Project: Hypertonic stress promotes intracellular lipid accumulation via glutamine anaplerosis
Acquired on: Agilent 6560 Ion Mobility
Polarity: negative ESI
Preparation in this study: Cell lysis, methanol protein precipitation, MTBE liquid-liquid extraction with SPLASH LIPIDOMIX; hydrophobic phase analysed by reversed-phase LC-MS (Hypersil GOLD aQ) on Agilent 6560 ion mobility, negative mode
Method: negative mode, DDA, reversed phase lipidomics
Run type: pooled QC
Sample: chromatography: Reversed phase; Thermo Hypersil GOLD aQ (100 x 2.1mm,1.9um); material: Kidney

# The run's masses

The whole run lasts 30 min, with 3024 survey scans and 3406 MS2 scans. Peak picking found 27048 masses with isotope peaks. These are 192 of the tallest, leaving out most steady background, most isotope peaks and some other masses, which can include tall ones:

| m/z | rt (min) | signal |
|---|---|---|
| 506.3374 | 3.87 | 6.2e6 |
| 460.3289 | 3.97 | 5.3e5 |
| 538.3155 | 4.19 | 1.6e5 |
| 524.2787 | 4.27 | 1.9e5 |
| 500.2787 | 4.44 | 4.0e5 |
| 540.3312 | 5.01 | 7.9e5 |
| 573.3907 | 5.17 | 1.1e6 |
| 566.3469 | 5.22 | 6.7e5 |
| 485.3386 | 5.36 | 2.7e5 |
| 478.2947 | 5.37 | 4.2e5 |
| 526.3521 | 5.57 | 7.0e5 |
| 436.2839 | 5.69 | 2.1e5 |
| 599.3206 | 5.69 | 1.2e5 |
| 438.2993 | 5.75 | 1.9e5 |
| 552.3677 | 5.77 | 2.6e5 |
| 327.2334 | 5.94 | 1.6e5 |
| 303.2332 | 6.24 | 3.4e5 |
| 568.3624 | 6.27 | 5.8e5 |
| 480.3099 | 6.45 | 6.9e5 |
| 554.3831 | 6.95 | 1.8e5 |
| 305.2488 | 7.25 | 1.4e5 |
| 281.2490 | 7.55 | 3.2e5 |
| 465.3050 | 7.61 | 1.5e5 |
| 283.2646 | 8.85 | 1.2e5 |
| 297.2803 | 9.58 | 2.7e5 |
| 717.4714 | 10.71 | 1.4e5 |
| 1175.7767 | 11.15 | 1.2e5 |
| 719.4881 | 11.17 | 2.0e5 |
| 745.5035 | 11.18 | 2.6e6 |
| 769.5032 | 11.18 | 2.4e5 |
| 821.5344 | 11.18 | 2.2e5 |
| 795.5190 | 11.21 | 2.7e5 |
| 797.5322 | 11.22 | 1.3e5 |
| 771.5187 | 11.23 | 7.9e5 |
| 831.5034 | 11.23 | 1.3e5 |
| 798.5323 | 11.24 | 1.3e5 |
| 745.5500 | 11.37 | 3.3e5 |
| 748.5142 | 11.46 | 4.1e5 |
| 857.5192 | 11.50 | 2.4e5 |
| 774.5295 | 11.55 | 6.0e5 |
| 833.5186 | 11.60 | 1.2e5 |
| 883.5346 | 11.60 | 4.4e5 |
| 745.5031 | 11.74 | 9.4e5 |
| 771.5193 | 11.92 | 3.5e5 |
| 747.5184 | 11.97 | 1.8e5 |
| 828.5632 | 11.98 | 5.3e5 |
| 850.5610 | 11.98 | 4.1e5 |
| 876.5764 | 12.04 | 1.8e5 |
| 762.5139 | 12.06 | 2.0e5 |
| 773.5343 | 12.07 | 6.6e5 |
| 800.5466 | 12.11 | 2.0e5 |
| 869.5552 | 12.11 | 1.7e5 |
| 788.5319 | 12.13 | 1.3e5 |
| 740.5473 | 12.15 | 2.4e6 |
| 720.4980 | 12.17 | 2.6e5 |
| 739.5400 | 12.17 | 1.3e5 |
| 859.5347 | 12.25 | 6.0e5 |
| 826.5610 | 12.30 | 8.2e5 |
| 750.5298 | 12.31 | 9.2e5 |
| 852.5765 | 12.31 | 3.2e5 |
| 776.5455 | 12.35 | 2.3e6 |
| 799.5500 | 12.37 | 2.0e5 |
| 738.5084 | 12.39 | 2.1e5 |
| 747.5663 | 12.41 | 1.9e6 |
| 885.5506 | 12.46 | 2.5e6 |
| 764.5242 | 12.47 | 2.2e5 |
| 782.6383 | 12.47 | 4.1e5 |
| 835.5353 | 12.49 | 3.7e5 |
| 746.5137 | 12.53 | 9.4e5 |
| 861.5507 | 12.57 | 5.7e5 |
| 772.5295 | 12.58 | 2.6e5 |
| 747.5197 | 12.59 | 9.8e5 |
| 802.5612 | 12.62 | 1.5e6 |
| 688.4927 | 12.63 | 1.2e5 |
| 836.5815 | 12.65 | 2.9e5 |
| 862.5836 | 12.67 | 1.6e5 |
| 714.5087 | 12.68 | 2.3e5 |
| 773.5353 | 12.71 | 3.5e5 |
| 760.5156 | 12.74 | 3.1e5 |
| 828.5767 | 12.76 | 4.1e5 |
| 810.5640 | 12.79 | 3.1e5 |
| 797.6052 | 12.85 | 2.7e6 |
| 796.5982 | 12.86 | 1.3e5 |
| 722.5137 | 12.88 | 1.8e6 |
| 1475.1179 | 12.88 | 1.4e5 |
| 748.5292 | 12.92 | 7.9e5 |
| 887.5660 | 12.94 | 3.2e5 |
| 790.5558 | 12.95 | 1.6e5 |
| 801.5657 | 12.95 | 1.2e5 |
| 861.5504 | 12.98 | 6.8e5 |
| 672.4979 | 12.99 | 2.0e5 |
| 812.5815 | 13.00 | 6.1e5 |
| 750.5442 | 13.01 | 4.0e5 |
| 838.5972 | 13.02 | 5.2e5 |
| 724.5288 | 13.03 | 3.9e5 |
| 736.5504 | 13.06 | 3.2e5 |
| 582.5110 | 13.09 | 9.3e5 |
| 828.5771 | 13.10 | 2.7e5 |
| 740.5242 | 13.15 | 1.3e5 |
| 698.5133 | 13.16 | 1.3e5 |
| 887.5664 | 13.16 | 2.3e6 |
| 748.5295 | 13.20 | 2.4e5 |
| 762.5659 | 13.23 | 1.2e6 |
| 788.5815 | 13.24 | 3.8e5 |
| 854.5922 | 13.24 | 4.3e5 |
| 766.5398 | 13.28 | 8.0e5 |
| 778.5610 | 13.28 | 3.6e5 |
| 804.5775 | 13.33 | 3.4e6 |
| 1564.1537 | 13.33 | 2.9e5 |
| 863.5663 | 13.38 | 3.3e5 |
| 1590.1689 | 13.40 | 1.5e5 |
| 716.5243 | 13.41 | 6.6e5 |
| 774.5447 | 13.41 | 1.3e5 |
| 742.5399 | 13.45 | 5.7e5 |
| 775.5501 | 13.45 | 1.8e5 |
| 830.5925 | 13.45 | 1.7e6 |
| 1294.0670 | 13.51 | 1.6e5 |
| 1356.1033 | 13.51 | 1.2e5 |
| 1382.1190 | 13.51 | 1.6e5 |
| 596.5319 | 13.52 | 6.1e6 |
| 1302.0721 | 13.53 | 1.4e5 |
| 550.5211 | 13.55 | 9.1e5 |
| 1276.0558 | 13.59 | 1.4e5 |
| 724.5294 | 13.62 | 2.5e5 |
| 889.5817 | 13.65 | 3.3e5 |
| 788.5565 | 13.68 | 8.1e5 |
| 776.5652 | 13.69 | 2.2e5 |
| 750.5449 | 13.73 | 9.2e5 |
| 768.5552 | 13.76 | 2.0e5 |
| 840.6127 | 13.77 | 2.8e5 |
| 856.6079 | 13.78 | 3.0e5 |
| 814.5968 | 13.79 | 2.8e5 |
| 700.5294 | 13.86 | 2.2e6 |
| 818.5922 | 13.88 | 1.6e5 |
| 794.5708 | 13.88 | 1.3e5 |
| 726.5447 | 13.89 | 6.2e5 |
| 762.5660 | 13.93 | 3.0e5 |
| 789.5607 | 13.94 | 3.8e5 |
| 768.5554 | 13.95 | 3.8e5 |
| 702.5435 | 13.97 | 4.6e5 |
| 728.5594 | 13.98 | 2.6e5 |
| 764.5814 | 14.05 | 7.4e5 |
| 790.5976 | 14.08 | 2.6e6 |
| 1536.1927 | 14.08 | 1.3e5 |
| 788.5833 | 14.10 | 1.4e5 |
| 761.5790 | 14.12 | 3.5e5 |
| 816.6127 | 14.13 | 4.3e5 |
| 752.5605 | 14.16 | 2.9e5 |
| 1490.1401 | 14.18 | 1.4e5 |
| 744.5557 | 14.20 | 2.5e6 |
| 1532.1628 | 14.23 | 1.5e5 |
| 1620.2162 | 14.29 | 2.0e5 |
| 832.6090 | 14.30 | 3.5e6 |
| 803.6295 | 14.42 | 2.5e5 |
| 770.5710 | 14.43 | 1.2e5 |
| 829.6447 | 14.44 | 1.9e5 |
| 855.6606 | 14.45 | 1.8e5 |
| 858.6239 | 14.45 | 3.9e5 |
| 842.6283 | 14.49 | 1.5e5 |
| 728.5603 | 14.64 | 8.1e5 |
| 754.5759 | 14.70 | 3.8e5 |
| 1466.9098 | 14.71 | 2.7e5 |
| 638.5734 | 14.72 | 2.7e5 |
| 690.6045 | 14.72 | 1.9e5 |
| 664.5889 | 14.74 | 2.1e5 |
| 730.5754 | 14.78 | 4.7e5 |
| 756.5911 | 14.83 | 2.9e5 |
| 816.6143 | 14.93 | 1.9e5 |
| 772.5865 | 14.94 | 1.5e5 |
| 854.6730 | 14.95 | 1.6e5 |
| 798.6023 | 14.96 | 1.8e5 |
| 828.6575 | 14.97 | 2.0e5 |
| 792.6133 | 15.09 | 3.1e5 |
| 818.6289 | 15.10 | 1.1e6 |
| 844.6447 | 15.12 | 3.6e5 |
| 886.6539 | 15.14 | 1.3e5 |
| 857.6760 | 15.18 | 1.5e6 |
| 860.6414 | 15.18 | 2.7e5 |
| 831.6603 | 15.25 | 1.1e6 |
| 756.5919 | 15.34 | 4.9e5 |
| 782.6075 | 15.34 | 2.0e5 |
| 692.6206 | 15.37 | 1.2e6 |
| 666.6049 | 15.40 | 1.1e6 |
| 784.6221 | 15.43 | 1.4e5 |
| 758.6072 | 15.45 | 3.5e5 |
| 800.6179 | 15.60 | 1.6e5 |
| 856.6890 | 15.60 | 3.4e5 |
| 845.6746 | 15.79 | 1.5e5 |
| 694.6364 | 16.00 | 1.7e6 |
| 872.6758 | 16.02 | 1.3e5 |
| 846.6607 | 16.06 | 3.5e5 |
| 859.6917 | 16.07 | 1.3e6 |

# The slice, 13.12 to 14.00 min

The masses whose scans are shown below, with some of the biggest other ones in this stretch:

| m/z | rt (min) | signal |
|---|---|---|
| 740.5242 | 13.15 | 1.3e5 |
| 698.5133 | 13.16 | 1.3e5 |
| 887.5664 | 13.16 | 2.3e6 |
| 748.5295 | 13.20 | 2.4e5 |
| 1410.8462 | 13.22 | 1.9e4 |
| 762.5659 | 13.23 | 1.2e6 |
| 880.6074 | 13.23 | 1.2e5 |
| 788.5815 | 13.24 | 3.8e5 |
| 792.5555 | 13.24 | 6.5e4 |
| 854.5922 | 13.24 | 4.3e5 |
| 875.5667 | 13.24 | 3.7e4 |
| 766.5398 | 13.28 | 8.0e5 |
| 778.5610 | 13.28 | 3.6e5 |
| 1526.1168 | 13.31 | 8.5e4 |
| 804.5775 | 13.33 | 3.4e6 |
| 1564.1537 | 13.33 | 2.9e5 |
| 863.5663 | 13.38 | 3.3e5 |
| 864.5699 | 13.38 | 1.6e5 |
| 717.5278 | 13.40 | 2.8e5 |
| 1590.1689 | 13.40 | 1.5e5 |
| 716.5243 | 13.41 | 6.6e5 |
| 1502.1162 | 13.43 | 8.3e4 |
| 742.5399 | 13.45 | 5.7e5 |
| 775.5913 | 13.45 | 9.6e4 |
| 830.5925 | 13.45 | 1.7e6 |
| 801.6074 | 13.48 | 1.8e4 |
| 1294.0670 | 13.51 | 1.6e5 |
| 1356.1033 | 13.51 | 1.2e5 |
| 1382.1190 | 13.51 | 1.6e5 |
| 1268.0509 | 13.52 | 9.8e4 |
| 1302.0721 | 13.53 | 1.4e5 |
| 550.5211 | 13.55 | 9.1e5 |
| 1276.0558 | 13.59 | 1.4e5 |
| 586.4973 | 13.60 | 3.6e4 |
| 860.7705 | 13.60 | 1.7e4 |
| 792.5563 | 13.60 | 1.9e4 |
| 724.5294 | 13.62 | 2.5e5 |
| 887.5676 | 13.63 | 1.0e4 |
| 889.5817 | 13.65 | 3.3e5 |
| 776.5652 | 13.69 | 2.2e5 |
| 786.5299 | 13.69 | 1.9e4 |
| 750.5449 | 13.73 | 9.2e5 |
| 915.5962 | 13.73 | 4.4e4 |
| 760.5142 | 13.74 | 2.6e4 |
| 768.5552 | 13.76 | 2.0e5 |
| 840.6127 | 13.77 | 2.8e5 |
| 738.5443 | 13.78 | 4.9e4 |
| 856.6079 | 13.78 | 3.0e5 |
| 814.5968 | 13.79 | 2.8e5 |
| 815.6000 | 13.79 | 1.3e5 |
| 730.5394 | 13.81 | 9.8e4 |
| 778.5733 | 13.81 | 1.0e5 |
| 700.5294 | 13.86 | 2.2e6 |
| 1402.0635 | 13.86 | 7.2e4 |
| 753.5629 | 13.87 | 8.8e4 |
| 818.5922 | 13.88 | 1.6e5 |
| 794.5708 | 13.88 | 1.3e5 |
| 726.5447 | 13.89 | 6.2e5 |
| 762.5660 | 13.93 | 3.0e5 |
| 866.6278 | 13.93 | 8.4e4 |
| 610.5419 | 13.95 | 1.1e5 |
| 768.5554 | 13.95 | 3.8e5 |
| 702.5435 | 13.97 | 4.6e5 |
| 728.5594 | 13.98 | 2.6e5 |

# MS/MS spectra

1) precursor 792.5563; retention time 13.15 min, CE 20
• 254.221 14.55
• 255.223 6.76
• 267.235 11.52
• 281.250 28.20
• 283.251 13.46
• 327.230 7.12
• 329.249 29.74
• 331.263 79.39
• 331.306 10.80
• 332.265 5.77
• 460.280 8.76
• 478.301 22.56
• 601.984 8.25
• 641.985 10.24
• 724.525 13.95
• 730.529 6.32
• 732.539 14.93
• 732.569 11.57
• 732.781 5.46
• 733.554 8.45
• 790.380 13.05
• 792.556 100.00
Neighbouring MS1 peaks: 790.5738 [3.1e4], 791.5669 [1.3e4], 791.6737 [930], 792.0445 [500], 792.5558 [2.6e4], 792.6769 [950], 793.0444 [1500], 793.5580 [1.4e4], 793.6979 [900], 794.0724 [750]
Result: Tentatively the lipid PE 40:5 (C45H80NO8P, [M-H]-).
Peaks: 327.230: C15H36O5P-; 329.249: C22H33O2-; 331.263: C22H35O2-; 460.280: C23H43NO6P-; 724.525: C41H75NO7P-; 733.554: C44H78O6P-; 792.556: C45H79NO8P- (precursor)

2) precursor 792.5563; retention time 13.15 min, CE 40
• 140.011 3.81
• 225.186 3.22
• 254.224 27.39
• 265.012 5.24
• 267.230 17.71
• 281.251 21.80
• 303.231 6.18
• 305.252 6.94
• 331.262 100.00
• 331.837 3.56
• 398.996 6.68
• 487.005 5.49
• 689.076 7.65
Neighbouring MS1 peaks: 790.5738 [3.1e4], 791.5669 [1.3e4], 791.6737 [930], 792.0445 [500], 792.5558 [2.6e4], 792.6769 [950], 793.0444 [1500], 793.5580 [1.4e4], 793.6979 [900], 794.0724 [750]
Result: Likely formula C45H80NO8P ([M-H]-, ion C45H79NO8P-). Likely class: Glycerophospholipids.
Peaks: 303.231: C20H31O2-; 331.262: C22H35O2-

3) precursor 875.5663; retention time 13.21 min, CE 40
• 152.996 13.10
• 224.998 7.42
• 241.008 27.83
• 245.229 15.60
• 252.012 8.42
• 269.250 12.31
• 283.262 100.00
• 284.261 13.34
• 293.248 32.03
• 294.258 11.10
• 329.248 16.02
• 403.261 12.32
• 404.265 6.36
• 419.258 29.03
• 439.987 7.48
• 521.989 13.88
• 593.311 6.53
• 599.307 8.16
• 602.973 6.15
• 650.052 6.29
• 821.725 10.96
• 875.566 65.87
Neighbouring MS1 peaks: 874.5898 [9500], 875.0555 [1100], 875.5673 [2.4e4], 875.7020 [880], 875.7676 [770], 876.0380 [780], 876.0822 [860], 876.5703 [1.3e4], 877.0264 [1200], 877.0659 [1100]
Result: Likely formula C46H85O13P ([M-H]-, ion C46H84O13P-).
Peaks: 152.996: C3H6O5P-; 283.262: C18H35O2-; 293.248: C19H33O2-; 329.248: C22H33O2-; 403.261: C21H40O5P-; 419.258: C28H35O3-; 875.566: C46H84O13P- (precursor)

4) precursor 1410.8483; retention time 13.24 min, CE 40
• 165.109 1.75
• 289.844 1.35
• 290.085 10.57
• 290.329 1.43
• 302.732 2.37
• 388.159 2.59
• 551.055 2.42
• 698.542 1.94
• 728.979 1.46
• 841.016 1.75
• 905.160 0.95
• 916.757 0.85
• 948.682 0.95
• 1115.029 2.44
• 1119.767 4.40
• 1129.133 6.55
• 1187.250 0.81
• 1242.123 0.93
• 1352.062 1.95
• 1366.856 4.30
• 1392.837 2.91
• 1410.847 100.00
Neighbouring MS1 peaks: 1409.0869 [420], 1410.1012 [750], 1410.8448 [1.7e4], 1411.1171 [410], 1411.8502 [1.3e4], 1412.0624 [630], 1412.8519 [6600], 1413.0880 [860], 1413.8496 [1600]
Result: Tentative composition C69H124N3O26-.

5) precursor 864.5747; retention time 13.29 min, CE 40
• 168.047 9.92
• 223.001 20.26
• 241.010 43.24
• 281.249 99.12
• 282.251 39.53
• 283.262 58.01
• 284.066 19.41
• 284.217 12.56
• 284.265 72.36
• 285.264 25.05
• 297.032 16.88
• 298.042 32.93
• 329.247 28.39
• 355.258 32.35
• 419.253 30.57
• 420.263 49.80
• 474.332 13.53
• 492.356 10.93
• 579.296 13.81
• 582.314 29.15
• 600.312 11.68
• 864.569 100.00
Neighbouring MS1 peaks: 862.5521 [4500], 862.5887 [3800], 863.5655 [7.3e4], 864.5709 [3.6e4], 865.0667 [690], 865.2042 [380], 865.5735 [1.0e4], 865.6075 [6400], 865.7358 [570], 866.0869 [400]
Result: Tentative composition C46H84NNaO10P-. This ion alone may not settle the call.

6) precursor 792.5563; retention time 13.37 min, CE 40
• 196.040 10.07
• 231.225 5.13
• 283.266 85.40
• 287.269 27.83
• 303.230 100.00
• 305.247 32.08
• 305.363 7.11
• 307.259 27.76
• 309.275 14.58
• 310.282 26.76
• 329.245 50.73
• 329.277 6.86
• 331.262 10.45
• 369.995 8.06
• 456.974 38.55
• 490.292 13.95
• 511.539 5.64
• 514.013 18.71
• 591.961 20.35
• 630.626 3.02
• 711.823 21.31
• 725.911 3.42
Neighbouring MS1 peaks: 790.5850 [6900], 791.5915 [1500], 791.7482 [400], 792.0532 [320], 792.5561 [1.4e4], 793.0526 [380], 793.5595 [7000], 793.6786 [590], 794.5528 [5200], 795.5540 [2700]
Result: Ion formula C45H79NO8P-; adduct and structure open. A better scan would help confirm this.

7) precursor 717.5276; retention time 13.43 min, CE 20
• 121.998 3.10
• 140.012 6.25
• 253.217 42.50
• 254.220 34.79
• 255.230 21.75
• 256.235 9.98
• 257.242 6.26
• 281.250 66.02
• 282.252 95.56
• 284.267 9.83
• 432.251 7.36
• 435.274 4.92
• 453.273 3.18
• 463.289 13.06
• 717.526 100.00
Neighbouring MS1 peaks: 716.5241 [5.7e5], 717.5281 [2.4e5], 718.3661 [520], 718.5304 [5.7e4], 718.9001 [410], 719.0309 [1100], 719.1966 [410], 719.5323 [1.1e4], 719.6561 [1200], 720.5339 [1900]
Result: Ion formula C39H75NO8P-; adduct and structure open. What was isolated is the M+1 isotope of that ion.

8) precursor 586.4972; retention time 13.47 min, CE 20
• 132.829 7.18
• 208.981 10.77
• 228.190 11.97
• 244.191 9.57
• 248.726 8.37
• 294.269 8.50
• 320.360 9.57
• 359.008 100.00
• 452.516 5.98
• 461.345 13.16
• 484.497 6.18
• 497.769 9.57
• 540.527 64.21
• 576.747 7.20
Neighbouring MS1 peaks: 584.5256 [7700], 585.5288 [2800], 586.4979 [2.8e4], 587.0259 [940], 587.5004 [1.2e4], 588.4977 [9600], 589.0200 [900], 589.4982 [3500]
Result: Ion formula C35H69ClNO3-; adduct and structure open. This ion alone may not settle the call. Much of the strong signal is not assigned to this ion.

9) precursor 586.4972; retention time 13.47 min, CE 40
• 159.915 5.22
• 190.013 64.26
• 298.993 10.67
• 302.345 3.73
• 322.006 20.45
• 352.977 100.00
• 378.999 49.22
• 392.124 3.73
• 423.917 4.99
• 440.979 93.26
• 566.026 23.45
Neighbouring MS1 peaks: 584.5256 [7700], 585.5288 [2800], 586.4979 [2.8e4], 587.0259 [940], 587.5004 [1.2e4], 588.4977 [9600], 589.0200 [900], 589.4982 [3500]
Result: Tentative composition C35H69ClNO3-. This ion alone may not settle the call. Much of the strong signal is not assigned to this ion.

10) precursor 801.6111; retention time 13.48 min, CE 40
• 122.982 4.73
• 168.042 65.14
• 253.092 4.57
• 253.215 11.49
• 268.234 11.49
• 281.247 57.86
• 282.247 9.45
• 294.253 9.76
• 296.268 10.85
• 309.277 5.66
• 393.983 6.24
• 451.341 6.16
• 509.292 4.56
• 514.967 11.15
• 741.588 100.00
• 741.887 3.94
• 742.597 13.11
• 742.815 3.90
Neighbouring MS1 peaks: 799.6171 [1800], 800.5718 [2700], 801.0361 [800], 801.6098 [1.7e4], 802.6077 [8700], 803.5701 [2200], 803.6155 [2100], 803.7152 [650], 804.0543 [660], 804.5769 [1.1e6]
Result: Fragments are those of a sphingomyelin. Mass fits SM 38:2;O2, C43H85N2O6P, as [M+HCOO]-.
Peaks: 168.042: C4H11NO4P-; 281.247: C18H33O2-; 451.341: C27H47O5-; 741.588: C42H82N2O6P-

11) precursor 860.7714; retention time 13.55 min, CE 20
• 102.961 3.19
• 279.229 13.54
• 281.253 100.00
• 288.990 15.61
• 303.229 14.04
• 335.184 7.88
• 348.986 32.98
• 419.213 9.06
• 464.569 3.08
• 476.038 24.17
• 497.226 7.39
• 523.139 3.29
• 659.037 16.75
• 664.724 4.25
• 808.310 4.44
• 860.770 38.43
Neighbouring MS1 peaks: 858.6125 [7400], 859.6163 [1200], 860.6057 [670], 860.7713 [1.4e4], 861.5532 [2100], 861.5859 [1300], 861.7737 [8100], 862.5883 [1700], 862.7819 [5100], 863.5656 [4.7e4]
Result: Tentative composition C54H102NO6-. Much of the strong signal is not assigned to this ion.

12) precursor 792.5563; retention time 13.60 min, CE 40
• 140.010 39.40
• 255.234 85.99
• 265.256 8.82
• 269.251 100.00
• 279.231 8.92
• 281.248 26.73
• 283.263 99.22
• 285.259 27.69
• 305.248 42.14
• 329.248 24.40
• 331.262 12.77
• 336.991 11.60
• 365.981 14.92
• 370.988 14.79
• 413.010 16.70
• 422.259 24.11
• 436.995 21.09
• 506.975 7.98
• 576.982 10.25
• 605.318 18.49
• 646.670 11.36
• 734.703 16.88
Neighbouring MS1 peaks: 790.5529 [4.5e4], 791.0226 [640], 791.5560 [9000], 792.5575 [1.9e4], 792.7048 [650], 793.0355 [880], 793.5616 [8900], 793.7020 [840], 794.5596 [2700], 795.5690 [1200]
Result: Tentative composition C45H79NO8P-.

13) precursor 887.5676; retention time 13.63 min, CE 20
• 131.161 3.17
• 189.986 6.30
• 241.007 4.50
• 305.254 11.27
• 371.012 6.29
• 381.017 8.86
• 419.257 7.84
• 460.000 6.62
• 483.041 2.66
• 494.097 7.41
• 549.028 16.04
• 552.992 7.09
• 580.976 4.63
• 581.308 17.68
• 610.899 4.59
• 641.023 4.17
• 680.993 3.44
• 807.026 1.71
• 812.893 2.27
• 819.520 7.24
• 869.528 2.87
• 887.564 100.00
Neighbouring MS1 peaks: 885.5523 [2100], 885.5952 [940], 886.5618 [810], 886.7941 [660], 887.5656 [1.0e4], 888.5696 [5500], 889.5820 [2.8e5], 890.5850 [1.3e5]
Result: Ion formula C47H84O13P-; adduct and structure open. A better scan would help confirm this.

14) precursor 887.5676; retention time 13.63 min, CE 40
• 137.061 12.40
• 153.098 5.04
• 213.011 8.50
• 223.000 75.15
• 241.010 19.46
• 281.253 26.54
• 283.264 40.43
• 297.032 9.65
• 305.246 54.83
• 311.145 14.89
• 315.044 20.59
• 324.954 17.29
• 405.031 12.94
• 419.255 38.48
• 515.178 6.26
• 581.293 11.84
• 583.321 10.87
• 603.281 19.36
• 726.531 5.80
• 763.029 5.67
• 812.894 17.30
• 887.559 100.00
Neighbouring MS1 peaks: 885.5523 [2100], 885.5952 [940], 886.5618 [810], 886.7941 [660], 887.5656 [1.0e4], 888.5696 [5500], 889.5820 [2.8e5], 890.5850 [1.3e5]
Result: phosphatidylinositol; PI 18:0_20:3; C47H85O13P; [M-H]-.
Peaks: 137.061: C8H9O2-; 223.000: C6H8O7P-; 283.264: C18H35O2-; 297.032: C16H10O4P-; 419.255: C21H40O6P-; 887.559: C47H84O13P- (precursor)

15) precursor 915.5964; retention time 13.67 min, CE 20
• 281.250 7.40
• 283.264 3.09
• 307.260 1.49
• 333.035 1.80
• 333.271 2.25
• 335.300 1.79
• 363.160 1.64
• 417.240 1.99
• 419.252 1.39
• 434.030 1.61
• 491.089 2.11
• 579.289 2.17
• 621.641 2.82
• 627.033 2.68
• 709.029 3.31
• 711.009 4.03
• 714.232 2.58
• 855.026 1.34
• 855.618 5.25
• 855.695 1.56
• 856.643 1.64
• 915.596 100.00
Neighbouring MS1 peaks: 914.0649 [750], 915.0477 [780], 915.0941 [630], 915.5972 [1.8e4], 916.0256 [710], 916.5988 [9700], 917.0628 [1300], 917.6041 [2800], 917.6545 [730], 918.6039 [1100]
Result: Tentative composition C49H88O13P-.

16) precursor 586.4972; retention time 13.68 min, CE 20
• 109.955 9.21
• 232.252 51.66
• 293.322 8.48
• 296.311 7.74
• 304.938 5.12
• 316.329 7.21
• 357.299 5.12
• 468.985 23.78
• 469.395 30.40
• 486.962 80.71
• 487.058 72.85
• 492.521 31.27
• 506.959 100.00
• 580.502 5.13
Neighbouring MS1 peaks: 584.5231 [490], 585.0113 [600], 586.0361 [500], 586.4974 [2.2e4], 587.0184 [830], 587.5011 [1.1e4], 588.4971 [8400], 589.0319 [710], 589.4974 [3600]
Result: Ion formula C35H69ClNO3-; adduct and structure open. This ion alone may not settle the call. Much of the strong signal is not assigned to this ion.

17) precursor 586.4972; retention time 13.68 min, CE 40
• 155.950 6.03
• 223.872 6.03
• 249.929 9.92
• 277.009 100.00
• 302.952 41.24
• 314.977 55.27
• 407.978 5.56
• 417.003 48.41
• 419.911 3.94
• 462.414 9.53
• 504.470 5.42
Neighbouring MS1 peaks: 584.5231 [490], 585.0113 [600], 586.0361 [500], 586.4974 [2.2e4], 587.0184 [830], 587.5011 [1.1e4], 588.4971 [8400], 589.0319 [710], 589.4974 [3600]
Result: Ion formula C35H69ClNO3-; adduct and structure open. This ion alone may not settle the call. Much of the strong signal is not assigned to this ion.

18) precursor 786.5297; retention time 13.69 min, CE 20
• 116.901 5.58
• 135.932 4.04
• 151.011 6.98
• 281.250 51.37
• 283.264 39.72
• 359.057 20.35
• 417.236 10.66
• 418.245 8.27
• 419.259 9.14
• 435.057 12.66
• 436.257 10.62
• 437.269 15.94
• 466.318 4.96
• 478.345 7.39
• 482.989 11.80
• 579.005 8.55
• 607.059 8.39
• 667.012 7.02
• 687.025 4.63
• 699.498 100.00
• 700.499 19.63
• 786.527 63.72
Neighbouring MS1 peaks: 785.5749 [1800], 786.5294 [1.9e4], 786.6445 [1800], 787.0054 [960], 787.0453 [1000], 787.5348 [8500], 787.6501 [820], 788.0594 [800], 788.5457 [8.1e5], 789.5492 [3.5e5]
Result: Ion formula C42H77NO10P-; adduct and structure open.

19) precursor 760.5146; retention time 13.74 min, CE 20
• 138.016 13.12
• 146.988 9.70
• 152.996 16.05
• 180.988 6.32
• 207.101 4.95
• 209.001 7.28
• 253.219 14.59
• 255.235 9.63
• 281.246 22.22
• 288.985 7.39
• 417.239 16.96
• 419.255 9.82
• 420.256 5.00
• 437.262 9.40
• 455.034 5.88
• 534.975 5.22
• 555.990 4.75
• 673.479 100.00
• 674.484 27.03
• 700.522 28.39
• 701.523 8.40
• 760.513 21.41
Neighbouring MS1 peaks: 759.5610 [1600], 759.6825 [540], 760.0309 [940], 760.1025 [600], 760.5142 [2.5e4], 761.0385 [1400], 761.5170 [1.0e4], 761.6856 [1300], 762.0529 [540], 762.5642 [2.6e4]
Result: Likely formula C40H76NO10P ([M-H]-, ion C40H75NO10P-). Likely class: Glycerophospholipids.
Peaks: 152.996: C3H6O5P-; 207.101: C12H15O3-; 417.239: C21H38O6P-; 419.255: C21H40O6P-; 673.479: C37H70O8P-; 760.513: C40H75NO10P- (precursor)

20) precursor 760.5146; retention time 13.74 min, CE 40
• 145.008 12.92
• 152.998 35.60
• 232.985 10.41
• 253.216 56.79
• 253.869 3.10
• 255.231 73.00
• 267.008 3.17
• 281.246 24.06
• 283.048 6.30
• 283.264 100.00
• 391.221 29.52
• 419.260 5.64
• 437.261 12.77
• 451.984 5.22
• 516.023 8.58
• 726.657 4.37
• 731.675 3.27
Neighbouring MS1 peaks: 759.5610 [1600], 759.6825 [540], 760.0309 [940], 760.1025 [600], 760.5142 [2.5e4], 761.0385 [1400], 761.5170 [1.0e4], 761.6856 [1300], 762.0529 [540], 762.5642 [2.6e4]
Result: Likely formula C40H76NO10P ([M-H]-, ion C40H75NO10P-).
Peaks: 232.985: C7H6O7P-; 253.216: C16H29O2-; 255.231: C16H31O2-; 283.264: C18H35O2-

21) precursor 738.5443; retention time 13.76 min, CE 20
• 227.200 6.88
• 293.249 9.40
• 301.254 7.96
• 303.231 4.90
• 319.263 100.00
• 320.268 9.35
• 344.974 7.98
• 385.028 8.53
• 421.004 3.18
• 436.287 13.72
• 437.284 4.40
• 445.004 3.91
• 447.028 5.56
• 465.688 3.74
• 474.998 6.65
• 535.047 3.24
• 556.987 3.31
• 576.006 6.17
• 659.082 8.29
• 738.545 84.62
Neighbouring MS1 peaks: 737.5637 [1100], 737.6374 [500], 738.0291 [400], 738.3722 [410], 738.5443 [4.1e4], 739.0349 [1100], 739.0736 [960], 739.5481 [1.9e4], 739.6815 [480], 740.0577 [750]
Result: Tentative composition C42H77NO7P-.
Peaks: 301.254: C21H33O-; 303.231: C20H31O2-; 319.263: C21H35O2-; 738.545: C42H77NO7P- (precursor)

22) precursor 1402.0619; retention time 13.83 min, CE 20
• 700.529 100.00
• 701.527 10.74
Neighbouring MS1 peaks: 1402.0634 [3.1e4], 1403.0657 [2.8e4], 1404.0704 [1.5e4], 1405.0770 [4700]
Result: Ion formula C78H151N2O14P2-; adduct and structure open. This ion alone may not settle the call. Much of the strong signal is not assigned to this ion.

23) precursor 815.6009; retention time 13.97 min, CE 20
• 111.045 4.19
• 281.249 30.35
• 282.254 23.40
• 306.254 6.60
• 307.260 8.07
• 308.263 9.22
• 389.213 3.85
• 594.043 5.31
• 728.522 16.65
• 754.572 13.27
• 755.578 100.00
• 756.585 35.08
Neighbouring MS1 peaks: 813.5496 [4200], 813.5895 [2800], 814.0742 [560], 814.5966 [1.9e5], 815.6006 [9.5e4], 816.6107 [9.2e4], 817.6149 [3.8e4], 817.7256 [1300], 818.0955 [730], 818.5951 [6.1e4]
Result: Tentative composition C45H85NO9P-. What was isolated is the M+1 isotope of that ion.

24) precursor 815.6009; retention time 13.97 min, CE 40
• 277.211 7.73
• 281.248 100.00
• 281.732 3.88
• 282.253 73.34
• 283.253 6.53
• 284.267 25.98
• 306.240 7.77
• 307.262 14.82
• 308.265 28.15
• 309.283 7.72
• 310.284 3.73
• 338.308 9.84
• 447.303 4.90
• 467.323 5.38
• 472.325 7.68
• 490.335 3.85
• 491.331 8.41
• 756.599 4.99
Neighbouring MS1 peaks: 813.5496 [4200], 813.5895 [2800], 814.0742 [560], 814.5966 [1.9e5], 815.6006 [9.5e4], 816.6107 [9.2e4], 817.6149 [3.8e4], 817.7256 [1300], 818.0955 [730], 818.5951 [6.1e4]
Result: Ion formula C45H85NO9P-; adduct and structure open. What was isolated is the M+1 isotope of that ion.

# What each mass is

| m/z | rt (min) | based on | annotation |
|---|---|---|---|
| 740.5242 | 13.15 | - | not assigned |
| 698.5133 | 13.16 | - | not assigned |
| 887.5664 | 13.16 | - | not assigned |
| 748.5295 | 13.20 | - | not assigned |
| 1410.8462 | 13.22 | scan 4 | tentatively C69H124N3O26- |
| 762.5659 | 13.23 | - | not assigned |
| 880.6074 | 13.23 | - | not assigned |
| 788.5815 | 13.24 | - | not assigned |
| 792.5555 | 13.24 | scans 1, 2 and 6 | tentatively PE 40:5, C45H80NO8P [M-H]- |
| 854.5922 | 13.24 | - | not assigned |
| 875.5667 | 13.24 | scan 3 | probably C46H85O13P [M-H]- |
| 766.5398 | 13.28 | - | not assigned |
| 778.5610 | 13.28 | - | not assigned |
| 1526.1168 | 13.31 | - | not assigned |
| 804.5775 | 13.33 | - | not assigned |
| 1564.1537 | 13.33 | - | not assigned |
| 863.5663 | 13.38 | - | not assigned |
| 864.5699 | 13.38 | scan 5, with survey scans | probably an isotope peak of 863.5663, and not the ion that its scan alone suggests |
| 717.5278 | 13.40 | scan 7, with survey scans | probably an isotope peak of 716.5243 |
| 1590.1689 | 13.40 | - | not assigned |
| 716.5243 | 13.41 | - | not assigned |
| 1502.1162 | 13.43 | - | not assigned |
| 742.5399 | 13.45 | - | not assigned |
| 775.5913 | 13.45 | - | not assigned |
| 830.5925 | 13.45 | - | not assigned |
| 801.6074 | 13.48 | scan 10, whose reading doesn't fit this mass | not assigned |
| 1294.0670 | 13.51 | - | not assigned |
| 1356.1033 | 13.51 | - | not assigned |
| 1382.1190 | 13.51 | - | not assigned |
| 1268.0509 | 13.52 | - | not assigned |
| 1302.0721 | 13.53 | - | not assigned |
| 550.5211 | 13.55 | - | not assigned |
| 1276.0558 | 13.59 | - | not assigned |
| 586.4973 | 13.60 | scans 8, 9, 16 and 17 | probably C35H69ClNO3- (the spectrum may be mixed) |
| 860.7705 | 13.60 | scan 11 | tentatively C54H102NO6- (the spectrum may be mixed) |
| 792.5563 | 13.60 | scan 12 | tentatively C45H79NO8P- |
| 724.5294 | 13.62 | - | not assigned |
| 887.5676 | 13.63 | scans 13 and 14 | PI 18:0_20:3, C47H85O13P [M-H]- |
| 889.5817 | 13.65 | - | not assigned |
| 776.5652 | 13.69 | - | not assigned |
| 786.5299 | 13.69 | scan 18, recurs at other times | probably C42H77NO10P- (perhaps background, or a peak's tail) |
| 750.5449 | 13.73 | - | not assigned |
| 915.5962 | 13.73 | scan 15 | tentatively C49H88O13P- |
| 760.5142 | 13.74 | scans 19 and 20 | probably C40H76NO10P [M-H]- |
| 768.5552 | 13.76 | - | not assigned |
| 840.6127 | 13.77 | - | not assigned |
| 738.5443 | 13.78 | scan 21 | tentatively C42H77NO7P- |
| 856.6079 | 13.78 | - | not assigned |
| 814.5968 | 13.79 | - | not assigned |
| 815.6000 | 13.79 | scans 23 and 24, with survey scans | probably an isotope peak of 814.5968 |
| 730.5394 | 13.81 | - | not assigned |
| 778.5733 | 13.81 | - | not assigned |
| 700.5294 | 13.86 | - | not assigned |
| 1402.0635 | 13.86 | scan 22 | probably C78H151N2O14P2- (the spectrum may be mixed) |
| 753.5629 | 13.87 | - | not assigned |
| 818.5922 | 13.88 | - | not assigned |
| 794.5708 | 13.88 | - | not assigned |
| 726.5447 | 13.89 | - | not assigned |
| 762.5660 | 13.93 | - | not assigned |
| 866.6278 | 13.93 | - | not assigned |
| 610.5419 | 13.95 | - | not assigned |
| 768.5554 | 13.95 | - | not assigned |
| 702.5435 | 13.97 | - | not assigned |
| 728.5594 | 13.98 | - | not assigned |